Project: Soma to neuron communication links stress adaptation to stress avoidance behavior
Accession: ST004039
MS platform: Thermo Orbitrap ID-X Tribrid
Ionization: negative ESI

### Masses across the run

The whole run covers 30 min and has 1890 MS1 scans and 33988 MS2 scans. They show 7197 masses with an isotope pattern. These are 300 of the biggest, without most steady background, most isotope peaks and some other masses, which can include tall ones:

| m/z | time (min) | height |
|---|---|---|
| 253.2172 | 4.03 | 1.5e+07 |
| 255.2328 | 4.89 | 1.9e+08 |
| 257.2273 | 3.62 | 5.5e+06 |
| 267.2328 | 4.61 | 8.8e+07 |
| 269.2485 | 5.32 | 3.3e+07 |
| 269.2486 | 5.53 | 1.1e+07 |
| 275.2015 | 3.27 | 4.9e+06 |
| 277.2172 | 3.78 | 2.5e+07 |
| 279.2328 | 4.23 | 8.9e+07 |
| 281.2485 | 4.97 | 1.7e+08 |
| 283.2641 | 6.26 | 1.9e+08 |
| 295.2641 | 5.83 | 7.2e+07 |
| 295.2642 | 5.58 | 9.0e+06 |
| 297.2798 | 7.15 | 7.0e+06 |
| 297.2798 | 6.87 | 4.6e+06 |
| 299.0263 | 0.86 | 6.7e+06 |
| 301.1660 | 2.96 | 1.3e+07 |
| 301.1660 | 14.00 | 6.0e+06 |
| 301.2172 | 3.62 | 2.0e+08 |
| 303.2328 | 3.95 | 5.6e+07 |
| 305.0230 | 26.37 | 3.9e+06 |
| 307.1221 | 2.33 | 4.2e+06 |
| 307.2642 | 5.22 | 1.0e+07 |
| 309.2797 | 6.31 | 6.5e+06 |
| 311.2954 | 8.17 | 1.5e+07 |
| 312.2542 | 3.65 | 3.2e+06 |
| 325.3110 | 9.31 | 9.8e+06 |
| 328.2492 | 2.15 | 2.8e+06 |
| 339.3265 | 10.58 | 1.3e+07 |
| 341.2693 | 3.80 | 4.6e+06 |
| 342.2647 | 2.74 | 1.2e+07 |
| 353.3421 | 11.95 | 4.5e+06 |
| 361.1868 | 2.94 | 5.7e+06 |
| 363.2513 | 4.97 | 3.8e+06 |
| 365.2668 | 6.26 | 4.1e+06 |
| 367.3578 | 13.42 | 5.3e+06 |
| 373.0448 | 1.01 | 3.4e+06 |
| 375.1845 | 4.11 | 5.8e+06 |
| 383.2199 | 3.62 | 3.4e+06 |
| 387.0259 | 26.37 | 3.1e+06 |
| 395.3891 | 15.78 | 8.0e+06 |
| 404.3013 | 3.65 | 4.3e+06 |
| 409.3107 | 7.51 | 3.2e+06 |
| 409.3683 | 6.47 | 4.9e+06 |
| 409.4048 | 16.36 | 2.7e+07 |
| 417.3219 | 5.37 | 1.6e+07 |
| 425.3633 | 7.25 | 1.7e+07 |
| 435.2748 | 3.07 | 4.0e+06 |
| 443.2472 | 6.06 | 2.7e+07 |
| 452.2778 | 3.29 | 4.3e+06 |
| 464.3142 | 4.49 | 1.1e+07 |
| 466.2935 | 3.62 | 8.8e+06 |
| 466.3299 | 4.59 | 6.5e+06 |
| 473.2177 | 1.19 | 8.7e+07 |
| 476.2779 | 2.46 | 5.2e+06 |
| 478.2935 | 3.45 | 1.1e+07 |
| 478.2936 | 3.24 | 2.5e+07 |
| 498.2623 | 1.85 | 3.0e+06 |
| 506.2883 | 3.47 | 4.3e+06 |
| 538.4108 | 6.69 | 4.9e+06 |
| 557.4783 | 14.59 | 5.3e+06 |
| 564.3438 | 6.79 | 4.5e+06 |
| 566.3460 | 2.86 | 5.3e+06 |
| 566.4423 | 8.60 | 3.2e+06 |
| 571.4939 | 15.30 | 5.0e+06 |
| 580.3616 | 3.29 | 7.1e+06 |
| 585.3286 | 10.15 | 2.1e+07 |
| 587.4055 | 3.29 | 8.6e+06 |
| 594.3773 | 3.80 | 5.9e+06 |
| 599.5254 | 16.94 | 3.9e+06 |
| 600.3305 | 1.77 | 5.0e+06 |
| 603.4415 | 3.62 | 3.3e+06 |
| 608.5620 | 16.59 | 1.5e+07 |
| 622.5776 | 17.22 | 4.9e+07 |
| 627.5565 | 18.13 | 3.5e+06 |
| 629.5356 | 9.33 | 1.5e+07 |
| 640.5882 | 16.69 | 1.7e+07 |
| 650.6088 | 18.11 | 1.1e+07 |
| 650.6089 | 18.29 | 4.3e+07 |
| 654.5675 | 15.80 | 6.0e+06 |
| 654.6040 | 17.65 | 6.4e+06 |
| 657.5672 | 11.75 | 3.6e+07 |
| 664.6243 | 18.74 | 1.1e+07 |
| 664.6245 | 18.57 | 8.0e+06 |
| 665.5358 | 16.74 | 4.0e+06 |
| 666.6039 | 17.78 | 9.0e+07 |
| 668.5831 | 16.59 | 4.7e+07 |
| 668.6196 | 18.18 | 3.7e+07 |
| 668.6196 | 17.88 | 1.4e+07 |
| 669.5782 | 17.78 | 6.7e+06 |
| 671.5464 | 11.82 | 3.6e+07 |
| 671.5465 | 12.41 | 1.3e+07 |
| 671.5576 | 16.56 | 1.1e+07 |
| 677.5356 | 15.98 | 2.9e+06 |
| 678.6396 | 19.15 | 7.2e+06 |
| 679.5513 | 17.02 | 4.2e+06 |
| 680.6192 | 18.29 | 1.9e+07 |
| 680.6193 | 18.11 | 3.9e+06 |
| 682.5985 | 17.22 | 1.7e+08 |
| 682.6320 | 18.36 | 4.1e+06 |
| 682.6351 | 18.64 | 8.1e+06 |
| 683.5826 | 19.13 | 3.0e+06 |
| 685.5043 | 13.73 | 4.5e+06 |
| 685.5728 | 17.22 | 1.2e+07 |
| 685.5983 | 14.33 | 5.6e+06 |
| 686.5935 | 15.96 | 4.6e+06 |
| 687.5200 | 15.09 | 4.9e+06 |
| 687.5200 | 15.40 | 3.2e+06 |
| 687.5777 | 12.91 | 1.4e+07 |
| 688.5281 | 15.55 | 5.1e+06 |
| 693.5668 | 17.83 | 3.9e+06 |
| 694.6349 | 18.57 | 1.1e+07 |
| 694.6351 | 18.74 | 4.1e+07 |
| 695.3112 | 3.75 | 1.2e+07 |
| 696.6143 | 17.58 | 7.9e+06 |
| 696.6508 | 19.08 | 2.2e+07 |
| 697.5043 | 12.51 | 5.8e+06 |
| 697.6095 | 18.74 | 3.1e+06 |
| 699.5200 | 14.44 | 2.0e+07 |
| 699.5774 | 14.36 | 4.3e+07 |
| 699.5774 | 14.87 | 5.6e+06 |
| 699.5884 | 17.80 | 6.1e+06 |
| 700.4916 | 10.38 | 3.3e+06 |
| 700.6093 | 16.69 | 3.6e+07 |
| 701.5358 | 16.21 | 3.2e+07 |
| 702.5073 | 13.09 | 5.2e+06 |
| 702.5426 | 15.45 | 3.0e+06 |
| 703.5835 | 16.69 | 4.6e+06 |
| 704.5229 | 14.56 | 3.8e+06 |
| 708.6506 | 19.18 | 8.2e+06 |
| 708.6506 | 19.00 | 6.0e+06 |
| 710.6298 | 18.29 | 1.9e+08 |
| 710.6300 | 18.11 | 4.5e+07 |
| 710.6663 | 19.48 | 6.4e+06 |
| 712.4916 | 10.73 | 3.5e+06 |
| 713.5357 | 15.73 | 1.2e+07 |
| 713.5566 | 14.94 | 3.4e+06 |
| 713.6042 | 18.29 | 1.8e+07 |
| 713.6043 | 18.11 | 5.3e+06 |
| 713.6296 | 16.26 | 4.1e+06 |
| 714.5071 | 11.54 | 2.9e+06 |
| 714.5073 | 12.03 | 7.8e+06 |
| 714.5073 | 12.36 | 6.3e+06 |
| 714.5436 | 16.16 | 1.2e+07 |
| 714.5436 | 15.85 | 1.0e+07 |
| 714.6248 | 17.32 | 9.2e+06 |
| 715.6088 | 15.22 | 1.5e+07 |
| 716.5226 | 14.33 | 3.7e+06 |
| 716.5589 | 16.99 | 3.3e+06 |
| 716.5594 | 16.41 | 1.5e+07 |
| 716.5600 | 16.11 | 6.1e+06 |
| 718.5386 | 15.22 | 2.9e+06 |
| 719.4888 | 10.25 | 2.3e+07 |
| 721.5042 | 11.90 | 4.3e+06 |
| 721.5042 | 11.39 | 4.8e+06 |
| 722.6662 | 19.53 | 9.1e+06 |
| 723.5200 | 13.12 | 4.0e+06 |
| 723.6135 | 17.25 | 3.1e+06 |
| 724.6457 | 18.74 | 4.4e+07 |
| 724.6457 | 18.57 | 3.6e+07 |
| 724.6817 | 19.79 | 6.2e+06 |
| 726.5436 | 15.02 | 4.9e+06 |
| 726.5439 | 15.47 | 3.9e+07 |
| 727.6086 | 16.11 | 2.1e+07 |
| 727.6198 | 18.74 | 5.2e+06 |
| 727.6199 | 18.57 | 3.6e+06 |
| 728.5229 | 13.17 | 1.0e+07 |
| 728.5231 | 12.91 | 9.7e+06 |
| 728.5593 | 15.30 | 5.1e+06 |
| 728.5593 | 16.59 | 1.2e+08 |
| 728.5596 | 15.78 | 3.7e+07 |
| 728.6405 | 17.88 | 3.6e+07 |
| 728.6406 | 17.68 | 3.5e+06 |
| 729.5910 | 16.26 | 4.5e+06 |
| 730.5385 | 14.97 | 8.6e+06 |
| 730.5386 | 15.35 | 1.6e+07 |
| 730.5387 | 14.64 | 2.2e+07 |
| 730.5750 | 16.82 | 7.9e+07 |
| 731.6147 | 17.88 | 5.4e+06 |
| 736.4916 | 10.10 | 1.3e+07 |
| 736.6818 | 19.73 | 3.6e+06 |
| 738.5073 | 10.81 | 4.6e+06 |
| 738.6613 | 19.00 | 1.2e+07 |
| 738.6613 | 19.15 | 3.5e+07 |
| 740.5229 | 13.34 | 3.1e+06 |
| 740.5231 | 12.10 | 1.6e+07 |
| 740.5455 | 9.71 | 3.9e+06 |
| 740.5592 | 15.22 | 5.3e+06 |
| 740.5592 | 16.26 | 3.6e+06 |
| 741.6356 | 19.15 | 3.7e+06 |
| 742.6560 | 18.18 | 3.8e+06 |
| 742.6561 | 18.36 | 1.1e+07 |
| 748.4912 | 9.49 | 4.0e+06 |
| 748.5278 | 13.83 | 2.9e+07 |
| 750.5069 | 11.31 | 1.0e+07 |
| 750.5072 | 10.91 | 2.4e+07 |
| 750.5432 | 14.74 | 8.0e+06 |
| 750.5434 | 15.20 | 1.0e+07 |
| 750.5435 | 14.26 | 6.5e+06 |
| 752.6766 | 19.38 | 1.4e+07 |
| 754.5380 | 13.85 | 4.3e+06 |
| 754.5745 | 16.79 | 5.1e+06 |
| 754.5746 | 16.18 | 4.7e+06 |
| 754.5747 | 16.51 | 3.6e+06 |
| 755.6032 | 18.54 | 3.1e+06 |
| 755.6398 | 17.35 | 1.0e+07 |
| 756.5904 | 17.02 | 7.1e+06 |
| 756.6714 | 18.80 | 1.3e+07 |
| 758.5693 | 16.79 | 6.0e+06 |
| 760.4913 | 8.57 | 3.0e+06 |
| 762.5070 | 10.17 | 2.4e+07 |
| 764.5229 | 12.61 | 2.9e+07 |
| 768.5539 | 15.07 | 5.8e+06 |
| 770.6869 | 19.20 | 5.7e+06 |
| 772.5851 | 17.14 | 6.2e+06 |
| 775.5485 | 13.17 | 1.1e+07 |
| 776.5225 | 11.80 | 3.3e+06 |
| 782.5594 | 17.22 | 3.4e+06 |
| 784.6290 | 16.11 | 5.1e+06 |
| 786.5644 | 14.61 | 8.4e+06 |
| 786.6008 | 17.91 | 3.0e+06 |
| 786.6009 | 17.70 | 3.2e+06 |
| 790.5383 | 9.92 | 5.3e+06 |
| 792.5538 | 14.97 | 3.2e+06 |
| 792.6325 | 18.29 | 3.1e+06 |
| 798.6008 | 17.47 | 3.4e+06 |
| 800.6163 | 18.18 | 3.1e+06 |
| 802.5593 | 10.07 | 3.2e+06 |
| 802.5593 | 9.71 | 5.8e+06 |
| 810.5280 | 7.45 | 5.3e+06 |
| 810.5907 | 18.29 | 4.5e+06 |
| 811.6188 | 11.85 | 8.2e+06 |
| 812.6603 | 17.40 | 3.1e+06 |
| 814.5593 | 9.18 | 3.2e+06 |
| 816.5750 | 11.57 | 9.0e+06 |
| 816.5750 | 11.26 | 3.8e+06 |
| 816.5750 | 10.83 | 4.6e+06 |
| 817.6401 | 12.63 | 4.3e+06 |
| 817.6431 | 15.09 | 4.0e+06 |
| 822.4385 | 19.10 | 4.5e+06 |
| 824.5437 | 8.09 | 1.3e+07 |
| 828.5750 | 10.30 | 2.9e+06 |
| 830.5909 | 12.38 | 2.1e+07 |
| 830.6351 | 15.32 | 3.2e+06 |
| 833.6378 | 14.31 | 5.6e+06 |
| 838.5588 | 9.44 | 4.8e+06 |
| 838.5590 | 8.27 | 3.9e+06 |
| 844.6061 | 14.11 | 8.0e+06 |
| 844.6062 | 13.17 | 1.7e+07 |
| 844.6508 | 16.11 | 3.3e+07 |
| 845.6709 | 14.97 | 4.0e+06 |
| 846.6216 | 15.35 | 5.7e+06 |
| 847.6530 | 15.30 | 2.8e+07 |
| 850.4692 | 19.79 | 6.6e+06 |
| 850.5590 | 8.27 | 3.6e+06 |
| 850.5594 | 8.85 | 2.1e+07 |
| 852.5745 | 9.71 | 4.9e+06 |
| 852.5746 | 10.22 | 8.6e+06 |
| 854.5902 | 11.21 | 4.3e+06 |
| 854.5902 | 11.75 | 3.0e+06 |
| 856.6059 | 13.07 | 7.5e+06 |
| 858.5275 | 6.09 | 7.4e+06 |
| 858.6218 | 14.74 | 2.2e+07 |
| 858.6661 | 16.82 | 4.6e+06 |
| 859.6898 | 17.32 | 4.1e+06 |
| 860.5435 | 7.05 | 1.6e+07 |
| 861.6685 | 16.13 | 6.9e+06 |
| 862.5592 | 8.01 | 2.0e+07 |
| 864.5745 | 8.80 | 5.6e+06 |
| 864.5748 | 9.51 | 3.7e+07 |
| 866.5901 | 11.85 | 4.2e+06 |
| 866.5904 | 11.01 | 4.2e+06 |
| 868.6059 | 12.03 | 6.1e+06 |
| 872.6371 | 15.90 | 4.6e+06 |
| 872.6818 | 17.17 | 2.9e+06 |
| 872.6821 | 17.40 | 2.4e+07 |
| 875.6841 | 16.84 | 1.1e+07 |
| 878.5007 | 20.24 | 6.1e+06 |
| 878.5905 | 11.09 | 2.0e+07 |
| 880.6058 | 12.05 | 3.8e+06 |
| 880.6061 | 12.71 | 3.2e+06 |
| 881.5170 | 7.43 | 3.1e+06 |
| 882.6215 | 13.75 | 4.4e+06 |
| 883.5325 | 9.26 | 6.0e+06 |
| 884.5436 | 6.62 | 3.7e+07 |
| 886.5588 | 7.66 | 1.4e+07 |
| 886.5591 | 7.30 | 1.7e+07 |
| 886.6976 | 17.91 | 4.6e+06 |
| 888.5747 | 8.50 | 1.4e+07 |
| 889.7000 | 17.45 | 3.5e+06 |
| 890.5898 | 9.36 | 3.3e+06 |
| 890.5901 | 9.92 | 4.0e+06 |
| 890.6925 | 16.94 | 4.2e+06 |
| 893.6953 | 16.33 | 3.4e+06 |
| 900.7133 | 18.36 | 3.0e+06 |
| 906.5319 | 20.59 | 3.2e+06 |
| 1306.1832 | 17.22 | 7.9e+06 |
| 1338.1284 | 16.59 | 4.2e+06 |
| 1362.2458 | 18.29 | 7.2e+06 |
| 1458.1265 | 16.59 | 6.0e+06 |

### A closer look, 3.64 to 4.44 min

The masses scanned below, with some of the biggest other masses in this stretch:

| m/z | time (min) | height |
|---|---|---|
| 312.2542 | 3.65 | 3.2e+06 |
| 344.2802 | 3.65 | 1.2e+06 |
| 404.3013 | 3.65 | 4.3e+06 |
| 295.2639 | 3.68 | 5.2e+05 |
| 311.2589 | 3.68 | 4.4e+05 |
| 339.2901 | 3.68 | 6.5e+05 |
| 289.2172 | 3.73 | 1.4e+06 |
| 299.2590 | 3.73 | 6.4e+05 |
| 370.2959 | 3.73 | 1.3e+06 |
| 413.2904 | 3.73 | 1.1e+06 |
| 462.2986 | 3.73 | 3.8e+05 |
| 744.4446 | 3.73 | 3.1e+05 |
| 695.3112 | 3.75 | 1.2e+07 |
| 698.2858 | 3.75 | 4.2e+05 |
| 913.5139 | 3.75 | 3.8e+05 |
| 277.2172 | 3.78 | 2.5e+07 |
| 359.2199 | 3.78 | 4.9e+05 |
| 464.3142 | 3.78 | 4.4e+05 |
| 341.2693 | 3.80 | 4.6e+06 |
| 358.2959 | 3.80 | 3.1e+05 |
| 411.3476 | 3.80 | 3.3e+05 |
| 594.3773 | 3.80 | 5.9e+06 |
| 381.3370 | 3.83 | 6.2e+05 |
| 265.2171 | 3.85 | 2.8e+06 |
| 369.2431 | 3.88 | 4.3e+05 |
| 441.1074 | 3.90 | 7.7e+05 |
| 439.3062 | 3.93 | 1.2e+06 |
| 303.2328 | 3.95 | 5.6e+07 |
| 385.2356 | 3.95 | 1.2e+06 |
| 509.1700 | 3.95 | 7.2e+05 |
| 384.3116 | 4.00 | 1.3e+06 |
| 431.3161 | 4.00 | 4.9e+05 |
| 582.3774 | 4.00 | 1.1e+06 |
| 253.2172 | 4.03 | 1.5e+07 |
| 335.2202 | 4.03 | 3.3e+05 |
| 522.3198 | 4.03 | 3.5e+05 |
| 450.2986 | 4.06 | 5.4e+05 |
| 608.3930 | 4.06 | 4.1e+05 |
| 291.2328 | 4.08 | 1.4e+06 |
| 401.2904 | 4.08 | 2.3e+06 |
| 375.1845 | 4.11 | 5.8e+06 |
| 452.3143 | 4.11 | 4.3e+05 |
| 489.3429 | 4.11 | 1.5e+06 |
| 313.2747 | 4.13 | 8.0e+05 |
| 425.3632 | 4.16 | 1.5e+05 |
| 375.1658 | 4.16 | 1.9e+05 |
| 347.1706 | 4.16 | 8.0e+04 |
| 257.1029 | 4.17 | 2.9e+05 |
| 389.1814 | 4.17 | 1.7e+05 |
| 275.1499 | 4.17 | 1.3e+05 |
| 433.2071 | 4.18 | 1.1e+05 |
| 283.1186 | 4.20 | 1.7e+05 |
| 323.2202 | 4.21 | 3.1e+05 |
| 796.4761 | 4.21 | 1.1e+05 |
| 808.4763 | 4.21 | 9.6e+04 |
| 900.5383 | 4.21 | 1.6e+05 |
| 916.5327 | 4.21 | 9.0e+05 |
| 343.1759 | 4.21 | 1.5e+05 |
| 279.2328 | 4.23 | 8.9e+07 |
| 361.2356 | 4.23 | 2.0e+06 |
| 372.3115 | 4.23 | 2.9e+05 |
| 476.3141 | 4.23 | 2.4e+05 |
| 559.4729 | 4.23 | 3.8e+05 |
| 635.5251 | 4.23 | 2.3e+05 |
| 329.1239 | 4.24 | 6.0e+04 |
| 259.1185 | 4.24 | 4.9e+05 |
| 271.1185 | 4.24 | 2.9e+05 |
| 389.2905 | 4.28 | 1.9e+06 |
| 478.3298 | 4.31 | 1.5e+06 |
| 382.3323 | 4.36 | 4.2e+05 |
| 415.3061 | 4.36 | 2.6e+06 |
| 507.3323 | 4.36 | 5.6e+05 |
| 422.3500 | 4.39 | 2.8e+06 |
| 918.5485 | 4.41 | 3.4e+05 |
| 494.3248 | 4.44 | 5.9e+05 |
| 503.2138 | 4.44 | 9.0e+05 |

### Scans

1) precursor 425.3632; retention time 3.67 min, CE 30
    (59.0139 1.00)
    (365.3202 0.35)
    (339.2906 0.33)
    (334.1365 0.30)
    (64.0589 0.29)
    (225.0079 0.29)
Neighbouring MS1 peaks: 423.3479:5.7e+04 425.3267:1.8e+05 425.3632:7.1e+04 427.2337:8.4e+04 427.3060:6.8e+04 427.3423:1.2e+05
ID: Tentative composition C26H49O4-. The spectrum may be mixed.
Peak formulas, by exact mass:
- m/z 339.2906 C21H39O3-
- m/z 59.0139 C2H3O2-

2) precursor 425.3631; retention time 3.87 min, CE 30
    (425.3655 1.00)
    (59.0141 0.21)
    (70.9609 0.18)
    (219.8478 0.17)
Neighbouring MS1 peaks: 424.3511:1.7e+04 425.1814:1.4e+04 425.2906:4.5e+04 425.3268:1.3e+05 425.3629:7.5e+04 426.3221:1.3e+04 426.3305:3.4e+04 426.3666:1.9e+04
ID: Tentative composition C26H49O4-. The spectrum may be mixed.

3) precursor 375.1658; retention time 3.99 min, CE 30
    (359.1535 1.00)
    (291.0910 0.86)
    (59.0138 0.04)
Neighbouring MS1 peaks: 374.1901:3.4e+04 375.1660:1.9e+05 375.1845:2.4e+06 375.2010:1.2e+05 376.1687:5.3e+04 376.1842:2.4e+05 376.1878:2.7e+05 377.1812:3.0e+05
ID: Tentative composition C17H27O9-. A better scan would help confirm this. Much of the strong signal is not assigned to this ion. The spectrum may be mixed.

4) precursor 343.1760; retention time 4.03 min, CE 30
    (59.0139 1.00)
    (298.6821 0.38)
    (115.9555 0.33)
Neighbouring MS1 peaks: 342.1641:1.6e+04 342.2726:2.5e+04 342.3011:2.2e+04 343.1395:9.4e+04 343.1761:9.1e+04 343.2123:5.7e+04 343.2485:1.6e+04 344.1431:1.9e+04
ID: Tentative composition C17H27O7-. The spectrum may be mixed.
Peak formulas, by exact mass:
- m/z 59.0139 C2H3O2-

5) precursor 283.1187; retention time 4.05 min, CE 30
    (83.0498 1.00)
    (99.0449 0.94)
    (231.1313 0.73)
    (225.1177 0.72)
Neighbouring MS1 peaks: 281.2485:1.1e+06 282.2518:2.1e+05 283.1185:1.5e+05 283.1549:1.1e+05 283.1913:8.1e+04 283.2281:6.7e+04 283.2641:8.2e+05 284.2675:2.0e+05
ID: Tentative composition C14H19O6-. The spectrum may be mixed.
Peak formulas, by exact mass:
- m/z 99.0449 C5H7O2-
- m/z 83.0498 C5H7O-

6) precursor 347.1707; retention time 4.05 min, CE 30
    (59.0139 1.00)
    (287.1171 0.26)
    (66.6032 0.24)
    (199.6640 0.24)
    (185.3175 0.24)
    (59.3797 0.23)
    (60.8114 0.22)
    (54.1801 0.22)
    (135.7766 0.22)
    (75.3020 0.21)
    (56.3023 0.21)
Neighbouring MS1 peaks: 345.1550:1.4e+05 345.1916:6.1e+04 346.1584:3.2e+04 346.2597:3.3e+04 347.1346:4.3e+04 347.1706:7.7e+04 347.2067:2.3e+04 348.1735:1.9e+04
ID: Ion formula C16H27O8-; adduct and structure open. Much of the strong signal is not assigned to this ion.

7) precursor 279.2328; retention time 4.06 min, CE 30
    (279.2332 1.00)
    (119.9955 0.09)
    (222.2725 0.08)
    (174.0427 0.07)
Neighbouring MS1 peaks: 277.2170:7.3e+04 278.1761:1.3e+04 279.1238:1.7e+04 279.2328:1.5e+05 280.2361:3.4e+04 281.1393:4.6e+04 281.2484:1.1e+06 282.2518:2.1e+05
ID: Tentative composition C18H31O2-. A better scan would help confirm this.

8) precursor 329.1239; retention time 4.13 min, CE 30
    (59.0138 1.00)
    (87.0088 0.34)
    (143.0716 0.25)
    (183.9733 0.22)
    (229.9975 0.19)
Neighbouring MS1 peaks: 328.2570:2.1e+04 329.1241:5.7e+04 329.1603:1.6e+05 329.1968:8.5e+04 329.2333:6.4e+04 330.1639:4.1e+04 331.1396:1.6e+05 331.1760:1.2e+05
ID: Ion formula C15H21O8-; adduct and structure open.
Peak formulas, by exact mass:
- m/z 143.0716 C7H11O3-
- m/z 87.0088 C3H3O3-
- m/z 59.0138 C2H3O2-

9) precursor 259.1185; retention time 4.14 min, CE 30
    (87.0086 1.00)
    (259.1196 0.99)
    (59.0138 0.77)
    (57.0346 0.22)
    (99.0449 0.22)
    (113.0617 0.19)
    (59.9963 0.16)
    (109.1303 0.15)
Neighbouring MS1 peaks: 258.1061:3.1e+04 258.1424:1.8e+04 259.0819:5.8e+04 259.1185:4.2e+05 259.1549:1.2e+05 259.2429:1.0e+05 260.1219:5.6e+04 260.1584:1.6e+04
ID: Ion formula C12H19O6-; adduct and structure open.
Peak formulas, by exact mass:
- m/z 259.1196 C12H19O6- precursor
- m/z 113.0617 C6H9O2-
- m/z 99.0449 C5H7O2-
- m/z 87.0086 C3H3O3-
- m/z 59.0138 C2H3O2-
- m/z 57.0346 C3H5O-

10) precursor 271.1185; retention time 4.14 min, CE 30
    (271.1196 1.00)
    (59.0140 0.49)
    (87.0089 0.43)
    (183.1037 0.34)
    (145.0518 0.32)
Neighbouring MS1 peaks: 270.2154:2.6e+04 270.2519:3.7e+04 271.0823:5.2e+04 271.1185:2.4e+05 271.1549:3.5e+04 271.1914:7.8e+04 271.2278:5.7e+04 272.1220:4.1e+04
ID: Tentative composition C13H19O6-.
Peak formulas, by exact mass:
- m/z 271.1196 C13H19O6- precursor
- m/z 87.0089 C3H3O3-
- m/z 59.0140 C2H3O2-

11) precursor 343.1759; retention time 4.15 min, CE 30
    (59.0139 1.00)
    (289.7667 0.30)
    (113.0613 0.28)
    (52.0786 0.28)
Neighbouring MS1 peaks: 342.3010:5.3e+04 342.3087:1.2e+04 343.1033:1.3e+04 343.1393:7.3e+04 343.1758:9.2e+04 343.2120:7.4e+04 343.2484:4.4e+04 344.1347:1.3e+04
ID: Ion formula C17H27O7-; adduct and structure open.
Peak formulas, by exact mass:
- m/z 113.0613 C6H9O2-
- m/z 59.0139 C2H3O2-

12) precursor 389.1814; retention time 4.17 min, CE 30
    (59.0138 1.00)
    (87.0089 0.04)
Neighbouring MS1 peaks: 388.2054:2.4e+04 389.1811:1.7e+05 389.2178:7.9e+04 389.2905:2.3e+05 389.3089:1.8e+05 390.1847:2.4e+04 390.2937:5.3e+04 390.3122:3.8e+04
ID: Ion formula C18H29O9-; adduct and structure open.
Peak formulas, by exact mass:
- m/z 87.0089 C3H3O3-
- m/z 59.0138 C2H3O2-

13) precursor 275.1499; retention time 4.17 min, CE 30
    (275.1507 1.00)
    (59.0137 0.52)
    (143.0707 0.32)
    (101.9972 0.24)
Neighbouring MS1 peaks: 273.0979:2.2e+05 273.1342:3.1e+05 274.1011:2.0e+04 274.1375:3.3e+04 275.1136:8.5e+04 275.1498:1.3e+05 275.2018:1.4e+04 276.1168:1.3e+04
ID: Ion formula C13H23O6-; adduct and structure open.
Peak formulas, by exact mass:
- m/z 275.1507 C13H23O6- precursor
- m/z 143.0707 C7H11O3-
- m/z 59.0137 C2H3O2-

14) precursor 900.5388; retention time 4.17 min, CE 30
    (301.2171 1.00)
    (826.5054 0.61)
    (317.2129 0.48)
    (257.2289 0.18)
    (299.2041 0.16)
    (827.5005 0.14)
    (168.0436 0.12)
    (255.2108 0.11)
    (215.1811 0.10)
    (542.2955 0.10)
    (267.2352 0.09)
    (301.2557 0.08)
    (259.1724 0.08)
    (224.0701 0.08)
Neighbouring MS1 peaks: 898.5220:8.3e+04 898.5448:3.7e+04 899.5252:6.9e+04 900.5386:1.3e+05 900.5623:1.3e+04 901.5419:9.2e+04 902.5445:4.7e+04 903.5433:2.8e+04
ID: [M+CH3COO]- of PC 40:10;O, C48H76NO9P.
Peak formulas, by exact mass:
- m/z 317.2129 C20H29O3-
- m/z 301.2171 C20H29O2-
- m/z 255.2108 C19H27-
- m/z 224.0701 C7H15NO5P-
- m/z 215.1811 C16H23-
- m/z 168.0436 C4H11NO4P-

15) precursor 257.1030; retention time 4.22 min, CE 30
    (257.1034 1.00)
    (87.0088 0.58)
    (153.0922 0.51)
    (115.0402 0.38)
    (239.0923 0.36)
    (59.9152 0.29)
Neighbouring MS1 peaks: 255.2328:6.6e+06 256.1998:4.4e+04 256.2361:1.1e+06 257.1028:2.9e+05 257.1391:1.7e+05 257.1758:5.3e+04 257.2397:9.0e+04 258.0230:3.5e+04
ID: Ion formula C12H17O6-; adduct and structure open.
Peak formulas, by exact mass:
- m/z 257.1034 C12H17O6- precursor
- m/z 239.0923 C12H15O5-
- m/z 153.0922 C9H13O2-
- m/z 115.0402 C5H7O3-
- m/z 87.0088 C3H3O3-

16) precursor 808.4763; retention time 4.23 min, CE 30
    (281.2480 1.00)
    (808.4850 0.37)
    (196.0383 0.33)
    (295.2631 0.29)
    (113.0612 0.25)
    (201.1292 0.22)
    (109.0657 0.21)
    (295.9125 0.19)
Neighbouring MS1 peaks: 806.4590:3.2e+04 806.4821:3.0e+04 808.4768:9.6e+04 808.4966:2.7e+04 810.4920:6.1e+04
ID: Not annotated.

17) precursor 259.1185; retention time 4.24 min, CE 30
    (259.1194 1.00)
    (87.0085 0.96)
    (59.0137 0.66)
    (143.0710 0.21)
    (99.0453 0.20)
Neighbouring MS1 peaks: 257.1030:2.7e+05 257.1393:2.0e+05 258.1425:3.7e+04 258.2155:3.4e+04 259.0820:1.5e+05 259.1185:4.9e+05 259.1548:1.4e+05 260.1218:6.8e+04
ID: Ion formula C12H19O6-; adduct and structure open.
Peak formulas, by exact mass:
- m/z 259.1194 C12H19O6- precursor
- m/z 143.0710 C7H11O3-
- m/z 99.0453 C5H7O2-
- m/z 87.0085 C3H3O3-
- m/z 59.0137 C2H3O2-

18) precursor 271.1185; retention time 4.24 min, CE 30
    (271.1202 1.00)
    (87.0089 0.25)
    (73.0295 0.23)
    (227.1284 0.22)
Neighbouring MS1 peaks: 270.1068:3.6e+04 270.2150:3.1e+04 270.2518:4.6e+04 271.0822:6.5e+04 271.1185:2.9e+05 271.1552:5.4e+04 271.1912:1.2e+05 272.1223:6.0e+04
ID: Ion formula C13H19O6-; adduct and structure open.
Peak formulas, by exact mass:
- m/z 271.1202 C13H19O6- precursor
- m/z 227.1284 C12H19O4-
- m/z 87.0089 C3H3O3-
- m/z 73.0295 C3H5O2-

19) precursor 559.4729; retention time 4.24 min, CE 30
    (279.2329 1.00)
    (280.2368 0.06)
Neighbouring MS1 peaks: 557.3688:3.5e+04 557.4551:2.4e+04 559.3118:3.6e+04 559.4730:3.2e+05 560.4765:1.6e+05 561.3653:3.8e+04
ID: Appears at about the same time as scan 7, and the two masses fit one molecule, C18H32O2, as [M-H]- there and [2M-H]- here. That would make the ion C36H63O4-.
Peak formulas, by exact mass:
- m/z 279.2329 C18H31O2-

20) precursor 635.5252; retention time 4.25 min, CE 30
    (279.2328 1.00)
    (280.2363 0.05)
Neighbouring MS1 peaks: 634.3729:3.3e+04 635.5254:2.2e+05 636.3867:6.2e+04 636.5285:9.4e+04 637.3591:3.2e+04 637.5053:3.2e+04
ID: Ion formula C39H71O6-; adduct and structure open.
Peak formulas, by exact mass:
- m/z 279.2328 C18H31O2-

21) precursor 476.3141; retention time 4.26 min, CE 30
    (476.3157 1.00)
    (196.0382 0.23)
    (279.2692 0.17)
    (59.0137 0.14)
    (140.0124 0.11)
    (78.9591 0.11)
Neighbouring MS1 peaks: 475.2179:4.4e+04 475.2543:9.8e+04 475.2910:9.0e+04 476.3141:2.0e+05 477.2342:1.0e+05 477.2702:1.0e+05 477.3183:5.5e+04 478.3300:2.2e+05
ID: Ion formula C24H47NO6P-; adduct and structure open.
Peak formulas, by exact mass:
- m/z 476.3157 C24H47NO6P- precursor
- m/z 279.2692 C19H35O-
- m/z 196.0382 C5H11NO5P-
- m/z 140.0124 C2H7NO4P-
- m/z 78.9591 O3P-
- m/z 59.0137 C2H3O2-

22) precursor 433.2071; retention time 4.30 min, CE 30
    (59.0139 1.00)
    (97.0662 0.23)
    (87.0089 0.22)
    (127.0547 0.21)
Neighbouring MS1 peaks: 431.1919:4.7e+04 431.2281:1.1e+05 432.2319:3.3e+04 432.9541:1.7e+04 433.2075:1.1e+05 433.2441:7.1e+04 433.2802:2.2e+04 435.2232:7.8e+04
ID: Ion formula C20H33O10-; adduct and structure open.
Peak formulas, by exact mass:
- m/z 127.0547 C10H7-
- m/z 97.0662 C6H9O-
- m/z 87.0089 C3H3O3-
- m/z 59.0139 C2H3O2-

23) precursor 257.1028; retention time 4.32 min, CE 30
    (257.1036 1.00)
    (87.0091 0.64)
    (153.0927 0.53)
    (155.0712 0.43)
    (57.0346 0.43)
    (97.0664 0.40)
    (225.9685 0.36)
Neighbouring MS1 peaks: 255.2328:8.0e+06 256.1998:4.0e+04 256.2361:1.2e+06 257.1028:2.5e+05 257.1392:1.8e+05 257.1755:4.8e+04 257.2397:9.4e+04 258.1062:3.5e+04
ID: Ion formula C12H17O6-; adduct and structure open.
Peak formulas, by exact mass:
- m/z 257.1036 C12H17O6- precursor
- m/z 155.0712 C8H11O3-
- m/z 153.0927 C9H13O2-
- m/z 97.0664 C6H9O-
- m/z 87.0091 C3H3O3-
- m/z 57.0346 C3H5O-

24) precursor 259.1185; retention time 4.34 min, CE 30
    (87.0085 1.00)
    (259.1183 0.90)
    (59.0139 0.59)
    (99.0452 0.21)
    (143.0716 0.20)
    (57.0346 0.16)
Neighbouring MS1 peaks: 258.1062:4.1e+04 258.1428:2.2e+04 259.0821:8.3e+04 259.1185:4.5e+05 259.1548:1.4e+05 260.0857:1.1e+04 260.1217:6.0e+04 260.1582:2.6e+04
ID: Ion formula C12H19O6-; adduct and structure open.
Peak formulas, by exact mass:
- m/z 259.1183 C12H19O6- precursor
- m/z 143.0716 C7H11O3-
- m/z 99.0452 C5H7O2-
- m/z 87.0085 C3H3O3-
- m/z 59.0139 C2H3O2-
- m/z 57.0346 C3H5O-

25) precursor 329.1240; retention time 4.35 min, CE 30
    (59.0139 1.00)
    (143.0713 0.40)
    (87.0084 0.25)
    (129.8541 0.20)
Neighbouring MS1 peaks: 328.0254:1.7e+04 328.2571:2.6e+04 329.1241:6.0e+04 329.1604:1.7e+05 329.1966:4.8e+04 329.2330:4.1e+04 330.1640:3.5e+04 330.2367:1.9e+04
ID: Tentative composition C15H21O8-. A better scan would help confirm this. The spectrum may be mixed.
Peak formulas, by exact mass:
- m/z 143.0713 C7H11O3-
- m/z 87.0084 C3H3O3-
- m/z 59.0139 C2H3O2-

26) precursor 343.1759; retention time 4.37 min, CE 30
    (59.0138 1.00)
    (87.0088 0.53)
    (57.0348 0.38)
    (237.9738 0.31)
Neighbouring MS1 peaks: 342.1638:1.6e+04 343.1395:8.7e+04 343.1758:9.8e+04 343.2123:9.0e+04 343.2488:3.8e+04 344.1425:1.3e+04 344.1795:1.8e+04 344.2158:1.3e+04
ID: Ion formula C17H27O7-; adduct and structure open.
Peak formulas, by exact mass:
- m/z 87.0088 C3H3O3-
- m/z 59.0138 C2H3O2-
- m/z 57.0348 C3H5O-

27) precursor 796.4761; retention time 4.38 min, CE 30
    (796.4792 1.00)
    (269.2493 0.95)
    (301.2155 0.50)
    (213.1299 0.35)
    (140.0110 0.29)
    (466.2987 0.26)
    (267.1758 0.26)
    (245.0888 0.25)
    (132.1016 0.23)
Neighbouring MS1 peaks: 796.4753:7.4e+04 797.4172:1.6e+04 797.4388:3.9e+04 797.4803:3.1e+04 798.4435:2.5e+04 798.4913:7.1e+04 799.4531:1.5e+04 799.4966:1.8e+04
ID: Tentative composition C42H71NO11P-.

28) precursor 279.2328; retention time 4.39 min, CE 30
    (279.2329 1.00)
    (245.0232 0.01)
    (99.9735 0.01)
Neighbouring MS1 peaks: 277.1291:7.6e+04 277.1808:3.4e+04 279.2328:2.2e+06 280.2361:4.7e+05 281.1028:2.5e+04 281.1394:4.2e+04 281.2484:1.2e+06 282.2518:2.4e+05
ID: Tentative composition C18H31O2-. A better scan would help confirm this.

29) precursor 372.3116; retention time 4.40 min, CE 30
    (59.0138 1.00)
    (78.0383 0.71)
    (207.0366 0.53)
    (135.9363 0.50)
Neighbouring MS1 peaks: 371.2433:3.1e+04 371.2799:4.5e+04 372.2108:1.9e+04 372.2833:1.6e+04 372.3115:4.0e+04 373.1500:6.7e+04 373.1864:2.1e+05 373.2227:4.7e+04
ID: Ion formula C21H42NO4-; adduct and structure open. Much of the strong signal is not assigned to this ion. The spectrum may be mixed.

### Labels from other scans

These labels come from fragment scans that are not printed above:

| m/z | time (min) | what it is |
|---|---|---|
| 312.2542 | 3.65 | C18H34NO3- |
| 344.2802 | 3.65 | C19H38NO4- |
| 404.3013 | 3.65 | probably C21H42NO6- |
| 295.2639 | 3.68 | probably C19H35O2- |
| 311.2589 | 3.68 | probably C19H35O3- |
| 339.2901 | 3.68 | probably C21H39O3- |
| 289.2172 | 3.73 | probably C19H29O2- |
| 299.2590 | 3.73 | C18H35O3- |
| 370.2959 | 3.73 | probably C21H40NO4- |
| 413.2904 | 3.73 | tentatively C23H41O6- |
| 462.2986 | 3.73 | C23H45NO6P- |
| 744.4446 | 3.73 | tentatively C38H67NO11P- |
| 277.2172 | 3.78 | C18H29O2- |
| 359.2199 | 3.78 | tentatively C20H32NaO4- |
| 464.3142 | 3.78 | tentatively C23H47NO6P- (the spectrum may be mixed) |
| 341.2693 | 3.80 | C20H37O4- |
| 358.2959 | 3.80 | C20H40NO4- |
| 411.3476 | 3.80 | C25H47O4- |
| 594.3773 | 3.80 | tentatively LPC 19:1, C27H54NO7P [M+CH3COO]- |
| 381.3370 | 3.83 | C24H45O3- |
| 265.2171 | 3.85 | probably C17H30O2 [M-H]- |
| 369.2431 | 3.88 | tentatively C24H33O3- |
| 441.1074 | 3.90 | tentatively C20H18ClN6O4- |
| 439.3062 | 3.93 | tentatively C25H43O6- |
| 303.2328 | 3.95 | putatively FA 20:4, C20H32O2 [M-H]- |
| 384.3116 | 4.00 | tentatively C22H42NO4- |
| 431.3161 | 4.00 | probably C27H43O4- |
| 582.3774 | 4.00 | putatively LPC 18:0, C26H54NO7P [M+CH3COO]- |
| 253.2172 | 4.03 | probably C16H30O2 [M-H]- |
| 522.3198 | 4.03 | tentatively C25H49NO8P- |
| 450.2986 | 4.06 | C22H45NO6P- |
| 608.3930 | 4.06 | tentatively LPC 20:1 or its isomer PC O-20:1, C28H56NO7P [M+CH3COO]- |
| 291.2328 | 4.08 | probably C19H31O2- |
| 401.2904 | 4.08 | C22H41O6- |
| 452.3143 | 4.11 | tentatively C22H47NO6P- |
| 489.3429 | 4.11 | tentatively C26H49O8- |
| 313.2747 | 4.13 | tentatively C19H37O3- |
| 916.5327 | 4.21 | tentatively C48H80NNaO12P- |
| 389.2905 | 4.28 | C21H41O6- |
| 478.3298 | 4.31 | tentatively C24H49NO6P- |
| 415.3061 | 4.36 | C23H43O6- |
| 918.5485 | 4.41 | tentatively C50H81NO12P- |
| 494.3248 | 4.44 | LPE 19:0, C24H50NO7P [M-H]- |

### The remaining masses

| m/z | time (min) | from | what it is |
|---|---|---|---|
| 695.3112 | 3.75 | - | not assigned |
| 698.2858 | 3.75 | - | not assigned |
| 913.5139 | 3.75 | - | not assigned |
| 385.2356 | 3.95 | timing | probably [M-H+CH3COONa]- of the molecule that gives 303.2328 (putatively FA 20:4) |
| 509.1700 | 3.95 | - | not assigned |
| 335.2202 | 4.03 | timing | probably [M-H+CH3COONa]- of the molecule that gives 253.2172 (C16H30O2) |
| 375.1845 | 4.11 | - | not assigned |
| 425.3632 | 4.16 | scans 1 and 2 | tentatively C26H49O4- (the spectrum may be mixed) |
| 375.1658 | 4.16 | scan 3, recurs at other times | tentatively C17H27O9- (the spectrum may be mixed) (perhaps background, or a peak's tail) |
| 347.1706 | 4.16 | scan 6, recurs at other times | probably C16H27O8- (the spectrum may be mixed) (perhaps background, or a peak's tail) |
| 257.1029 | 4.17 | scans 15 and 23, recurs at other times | C12H17O6- (perhaps background, or a peak's tail) |
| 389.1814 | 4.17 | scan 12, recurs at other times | C18H29O9- (perhaps background, or a peak's tail) |
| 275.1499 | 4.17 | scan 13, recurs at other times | C13H23O6- (perhaps background, or a peak's tail) |
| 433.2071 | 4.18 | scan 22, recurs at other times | C20H33O10- (perhaps background, or a peak's tail) |
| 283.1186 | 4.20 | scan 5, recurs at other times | tentatively C14H19O6- (the spectrum may be mixed) (perhaps background, or a peak's tail) |
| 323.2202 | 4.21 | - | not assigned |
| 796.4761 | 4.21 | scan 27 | tentatively C42H71NO11P- |
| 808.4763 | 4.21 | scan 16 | not assigned |
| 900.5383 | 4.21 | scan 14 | PC 40:10;O, C48H76NO9P [M+CH3COO]- |
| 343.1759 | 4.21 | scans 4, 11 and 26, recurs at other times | tentatively C17H27O7- (the spectrum may be mixed) (perhaps background, or a peak's tail) |
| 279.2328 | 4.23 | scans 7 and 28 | tentatively C18H31O2-, which with 361.2356 and 559.4729 fits [M-H]- of C18H32O2 |
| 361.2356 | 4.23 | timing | probably [M-H+CH3COONa]- of the molecule that gives 279.2328 (tentatively C18H32O2) |
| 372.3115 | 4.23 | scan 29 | probably C21H42NO4- (the spectrum may be mixed) |
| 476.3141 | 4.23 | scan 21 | C24H47NO6P- |
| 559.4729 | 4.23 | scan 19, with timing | probably [2M-H]- of the molecule that gives 279.2328 (tentatively C18H32O2) |
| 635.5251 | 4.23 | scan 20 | C39H71O6- |
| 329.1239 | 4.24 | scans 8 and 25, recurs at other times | C15H21O8- (perhaps background, or a peak's tail) |
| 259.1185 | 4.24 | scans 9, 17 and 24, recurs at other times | C12H19O6- (perhaps background, or a peak's tail) |
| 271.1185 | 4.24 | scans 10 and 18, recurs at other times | tentatively C13H19O6- (perhaps background, or a peak's tail) |
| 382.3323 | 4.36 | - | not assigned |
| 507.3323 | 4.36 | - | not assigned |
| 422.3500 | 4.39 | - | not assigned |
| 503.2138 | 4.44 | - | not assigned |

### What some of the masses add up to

- At 3.95 min, 2 masses probably come from one molecule, putatively FA 20:4 (C20H32O2): 303.2328 [M-H]- and 385.2356 [M-H+CH3COONa]-.
- At 4.03 min, 2 masses probably come from one molecule, C16H30O2: 253.2172 [M-H]- and 335.2202 [M-H+CH3COONa]-.
- At 4.23 min, 3 masses probably come from one molecule, C18H32O2: 279.2328 [M-H]-, 361.2356 [M-H+CH3COONa]- and 559.4729 [2M-H]-.